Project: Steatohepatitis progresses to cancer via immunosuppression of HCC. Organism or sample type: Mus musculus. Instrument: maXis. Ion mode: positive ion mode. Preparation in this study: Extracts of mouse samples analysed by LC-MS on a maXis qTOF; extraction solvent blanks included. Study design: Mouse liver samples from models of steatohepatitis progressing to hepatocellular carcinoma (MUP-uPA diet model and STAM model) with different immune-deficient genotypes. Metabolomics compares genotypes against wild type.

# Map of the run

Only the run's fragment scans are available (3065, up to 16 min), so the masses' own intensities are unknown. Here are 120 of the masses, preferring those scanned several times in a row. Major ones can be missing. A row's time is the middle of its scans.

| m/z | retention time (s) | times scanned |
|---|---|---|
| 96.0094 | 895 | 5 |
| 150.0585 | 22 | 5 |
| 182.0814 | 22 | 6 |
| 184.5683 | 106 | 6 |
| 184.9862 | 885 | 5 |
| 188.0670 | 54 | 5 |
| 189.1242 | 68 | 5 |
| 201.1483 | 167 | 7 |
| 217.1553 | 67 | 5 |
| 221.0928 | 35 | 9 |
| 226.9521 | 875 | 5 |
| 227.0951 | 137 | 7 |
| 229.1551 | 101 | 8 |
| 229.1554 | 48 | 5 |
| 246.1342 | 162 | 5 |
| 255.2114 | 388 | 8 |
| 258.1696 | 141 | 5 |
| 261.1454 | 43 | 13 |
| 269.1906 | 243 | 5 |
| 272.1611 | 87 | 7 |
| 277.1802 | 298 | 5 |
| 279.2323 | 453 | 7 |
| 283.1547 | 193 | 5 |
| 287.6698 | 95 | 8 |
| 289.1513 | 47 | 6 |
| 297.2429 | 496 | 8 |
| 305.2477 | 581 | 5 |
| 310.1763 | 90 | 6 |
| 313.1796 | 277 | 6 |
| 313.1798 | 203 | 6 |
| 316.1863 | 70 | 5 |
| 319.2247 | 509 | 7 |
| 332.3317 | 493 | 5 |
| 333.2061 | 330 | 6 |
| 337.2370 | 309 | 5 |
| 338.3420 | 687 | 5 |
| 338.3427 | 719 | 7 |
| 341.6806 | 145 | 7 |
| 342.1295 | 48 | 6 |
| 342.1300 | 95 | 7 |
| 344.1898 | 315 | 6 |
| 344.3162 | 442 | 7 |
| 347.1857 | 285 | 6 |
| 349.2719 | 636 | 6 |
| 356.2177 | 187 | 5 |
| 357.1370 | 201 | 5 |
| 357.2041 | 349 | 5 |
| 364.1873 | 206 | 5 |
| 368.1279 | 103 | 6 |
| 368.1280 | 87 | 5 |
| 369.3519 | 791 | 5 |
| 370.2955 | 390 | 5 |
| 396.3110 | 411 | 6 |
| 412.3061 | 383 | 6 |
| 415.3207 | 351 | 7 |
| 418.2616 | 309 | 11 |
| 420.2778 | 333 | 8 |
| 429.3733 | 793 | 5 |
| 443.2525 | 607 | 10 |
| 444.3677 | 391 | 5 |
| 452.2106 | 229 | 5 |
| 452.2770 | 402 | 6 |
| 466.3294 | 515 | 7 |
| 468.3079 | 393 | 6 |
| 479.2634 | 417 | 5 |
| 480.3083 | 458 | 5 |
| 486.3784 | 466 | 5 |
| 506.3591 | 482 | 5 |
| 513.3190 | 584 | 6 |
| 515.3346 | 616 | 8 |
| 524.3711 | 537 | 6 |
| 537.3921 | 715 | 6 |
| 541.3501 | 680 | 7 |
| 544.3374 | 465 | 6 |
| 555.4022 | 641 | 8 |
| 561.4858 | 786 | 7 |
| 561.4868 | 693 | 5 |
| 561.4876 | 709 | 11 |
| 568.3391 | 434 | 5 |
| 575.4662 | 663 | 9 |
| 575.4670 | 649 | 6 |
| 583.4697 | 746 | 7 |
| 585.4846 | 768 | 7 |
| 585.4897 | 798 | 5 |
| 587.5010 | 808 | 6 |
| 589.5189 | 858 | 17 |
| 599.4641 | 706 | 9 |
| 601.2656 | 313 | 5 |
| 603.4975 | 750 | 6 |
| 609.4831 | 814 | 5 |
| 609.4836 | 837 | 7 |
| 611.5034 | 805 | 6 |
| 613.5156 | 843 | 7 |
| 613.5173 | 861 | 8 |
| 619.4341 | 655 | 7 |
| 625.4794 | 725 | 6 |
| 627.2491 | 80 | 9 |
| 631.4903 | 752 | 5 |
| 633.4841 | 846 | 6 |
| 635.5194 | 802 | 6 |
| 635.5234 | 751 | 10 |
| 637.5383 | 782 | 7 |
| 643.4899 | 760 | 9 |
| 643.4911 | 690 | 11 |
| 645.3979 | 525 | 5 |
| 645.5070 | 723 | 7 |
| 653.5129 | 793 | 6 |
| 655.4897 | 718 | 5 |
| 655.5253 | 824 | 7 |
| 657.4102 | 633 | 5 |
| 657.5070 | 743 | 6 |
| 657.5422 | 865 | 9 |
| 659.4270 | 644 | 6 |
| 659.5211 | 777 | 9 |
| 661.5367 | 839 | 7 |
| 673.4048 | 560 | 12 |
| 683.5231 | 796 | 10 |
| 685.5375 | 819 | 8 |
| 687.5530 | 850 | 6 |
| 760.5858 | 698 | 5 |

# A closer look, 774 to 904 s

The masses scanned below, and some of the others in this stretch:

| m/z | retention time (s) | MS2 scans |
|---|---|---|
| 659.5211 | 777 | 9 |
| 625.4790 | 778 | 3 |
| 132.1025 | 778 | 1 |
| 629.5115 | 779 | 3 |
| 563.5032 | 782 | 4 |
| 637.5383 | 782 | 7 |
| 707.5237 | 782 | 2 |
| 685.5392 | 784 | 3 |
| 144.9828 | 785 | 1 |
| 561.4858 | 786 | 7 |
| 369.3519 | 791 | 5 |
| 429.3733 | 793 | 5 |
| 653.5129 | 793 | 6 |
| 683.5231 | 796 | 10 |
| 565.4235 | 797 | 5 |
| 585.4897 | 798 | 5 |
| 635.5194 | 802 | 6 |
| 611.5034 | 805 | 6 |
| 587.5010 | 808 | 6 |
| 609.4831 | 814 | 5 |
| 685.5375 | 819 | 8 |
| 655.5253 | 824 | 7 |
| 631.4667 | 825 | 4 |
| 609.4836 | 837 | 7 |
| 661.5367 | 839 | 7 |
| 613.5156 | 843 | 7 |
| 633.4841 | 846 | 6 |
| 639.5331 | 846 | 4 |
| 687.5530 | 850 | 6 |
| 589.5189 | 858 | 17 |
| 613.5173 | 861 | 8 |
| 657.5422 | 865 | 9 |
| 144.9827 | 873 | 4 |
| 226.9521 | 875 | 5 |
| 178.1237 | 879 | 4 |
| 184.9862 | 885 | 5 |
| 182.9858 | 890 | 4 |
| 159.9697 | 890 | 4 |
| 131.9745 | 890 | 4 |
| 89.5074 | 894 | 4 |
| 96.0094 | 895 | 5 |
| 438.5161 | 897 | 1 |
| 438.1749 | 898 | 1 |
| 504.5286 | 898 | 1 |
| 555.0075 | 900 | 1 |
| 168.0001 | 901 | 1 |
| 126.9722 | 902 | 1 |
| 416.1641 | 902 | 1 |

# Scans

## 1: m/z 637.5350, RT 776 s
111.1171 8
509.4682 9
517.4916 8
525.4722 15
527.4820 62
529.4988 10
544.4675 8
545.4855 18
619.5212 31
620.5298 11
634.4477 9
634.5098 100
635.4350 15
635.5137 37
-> By mass alone: 111.1171 C8H15+. No confident formula. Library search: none.

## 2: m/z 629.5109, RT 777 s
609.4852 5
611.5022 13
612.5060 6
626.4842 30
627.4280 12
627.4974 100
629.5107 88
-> Neutral losses: H2O to 611.5022. Candidate ion formulas, none certain: C35H69N2O7+, score 0.68. The first would be C35H68N2O7 as [M+H]+. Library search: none.

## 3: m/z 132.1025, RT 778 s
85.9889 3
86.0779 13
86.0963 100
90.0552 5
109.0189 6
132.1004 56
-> Neutral losses: CH2O2 to 86.0963. By mass alone: 90.0552 C3H8NO2+, 86.0963 C5H12N+. Candidate ion formulas, none certain: C6H14NO2+, score 0.28. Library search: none.

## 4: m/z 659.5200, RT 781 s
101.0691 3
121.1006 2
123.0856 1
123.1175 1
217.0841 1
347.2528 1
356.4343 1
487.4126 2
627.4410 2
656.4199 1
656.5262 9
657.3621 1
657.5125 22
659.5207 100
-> Best ion formula, uncertain: C39H72NaO6+. This ion alone may not settle the call.

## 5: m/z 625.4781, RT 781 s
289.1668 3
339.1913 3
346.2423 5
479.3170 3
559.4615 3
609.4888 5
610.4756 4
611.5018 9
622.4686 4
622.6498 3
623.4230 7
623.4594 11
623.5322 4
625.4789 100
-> Best ion formula, uncertain: C38H66NaO5+. This ion alone may not settle the call.

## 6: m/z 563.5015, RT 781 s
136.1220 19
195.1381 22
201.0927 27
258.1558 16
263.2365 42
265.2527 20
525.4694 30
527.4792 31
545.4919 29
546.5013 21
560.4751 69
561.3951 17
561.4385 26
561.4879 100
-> Best ion formula, uncertain: C36H67O4+.

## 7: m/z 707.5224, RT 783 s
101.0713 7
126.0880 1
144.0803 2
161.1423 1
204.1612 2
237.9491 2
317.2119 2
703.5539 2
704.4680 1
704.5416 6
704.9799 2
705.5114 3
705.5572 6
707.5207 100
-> By mass alone: 144.0803 C10H10N+, 101.0713 C4H9N2O+. No confident formula. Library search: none.

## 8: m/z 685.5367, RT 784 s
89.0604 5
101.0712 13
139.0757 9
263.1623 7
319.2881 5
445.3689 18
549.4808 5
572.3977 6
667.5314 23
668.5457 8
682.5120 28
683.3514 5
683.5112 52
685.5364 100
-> By mass alone: 101.0712 C4H9N2O+, 89.0604 C4H9O2+. No confident formula. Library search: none.

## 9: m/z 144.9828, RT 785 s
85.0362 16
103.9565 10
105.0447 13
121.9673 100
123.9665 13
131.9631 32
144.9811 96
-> Reads as inorganic or metal-containing ion. Estimated probability 0.80.

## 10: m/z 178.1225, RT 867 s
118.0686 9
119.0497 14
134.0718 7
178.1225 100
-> The ion is C11H16NO+. Estimated probability 0.97.
Peak assignments:
- 178.1225 = precursor
- 134.0718 = C9H10O+•
- 119.0497 = C8H7O+ (C3H9N lost)

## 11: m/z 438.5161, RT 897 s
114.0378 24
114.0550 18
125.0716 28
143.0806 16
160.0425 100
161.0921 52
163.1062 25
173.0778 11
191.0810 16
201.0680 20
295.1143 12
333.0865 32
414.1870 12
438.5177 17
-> By mass alone: 161.0921 C6H13N2O3+, 143.0806 C6H11N2O2+, 125.0716 C6H9N2O+, 114.0550 C5H8NO2+. No confident formula. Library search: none.

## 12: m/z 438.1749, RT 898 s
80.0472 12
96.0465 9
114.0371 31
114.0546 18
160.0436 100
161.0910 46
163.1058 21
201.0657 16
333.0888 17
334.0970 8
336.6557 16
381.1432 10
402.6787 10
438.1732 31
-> By mass alone: 114.0546 C5H8NO2+. No confident formula. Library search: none.

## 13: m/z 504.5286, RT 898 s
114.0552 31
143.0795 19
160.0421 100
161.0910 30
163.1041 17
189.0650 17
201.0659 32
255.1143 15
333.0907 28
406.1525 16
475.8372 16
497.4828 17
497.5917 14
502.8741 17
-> By mass alone: 114.0552 C5H8NO2+. No confident formula. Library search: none.

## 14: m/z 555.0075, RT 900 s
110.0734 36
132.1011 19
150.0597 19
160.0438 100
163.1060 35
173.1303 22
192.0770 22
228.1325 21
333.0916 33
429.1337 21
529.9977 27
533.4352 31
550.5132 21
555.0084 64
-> No confident formula. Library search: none.

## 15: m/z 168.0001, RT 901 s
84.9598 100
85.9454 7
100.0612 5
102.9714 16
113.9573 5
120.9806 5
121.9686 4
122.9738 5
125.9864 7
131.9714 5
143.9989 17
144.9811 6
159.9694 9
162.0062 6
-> Reads as inorganic or metal-containing ion. Estimated probability 0.65.

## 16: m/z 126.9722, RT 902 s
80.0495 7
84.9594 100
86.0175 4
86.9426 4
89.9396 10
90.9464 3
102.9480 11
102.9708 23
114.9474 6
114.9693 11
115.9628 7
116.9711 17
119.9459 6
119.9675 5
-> Reads as inorganic or metal-containing ion. Estimated probability 0.80.

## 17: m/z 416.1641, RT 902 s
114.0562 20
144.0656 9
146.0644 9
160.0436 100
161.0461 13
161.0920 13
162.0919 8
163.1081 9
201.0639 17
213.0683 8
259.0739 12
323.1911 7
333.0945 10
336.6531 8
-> By mass alone: 161.0920 C6H13N2O3+, 144.0656 C6H10NO3+. No confident formula. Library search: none.

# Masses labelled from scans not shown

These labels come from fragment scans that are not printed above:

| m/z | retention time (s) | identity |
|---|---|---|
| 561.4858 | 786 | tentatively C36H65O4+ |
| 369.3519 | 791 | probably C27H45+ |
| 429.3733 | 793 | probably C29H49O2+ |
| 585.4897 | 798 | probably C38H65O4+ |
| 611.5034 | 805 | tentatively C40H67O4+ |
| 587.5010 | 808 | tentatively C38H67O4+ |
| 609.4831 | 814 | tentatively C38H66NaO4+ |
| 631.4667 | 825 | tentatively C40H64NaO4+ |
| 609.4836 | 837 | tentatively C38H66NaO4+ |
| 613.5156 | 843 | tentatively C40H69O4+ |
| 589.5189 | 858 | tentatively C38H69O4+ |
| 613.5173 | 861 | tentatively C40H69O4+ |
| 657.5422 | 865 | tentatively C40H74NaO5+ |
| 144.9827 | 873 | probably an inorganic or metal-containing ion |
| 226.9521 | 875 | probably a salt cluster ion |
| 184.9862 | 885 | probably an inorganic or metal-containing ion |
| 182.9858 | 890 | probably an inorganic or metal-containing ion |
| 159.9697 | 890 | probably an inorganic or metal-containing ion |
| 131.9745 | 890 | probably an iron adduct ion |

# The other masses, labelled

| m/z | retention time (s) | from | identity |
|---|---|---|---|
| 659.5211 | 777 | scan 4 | tentatively C39H72NaO6+ |
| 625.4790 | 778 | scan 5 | tentatively C38H66NaO5+ |
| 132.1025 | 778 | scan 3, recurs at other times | not assigned (perhaps background, or a peak's tail) |
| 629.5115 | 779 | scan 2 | not assigned |
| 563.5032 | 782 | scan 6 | tentatively C36H67O4+ |
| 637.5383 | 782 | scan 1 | not assigned |
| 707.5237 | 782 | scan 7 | not assigned |
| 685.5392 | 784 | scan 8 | not assigned |
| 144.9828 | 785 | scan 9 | probably an inorganic or metal-containing ion |
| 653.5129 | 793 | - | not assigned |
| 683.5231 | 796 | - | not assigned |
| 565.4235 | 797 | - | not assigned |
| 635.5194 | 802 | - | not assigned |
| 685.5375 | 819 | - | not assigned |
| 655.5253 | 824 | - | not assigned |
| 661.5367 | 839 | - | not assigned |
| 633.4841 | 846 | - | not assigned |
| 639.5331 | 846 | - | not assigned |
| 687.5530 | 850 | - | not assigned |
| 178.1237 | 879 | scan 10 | C11H16NO+ |
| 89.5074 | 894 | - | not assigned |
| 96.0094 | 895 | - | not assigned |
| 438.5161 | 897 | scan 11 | not assigned |
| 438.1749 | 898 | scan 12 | not assigned |
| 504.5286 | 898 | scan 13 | not assigned |
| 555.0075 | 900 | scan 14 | not assigned |
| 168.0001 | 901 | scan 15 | probably an inorganic or metal-containing ion |
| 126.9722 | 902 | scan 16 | probably an inorganic or metal-containing ion |
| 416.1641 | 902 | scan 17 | not assigned |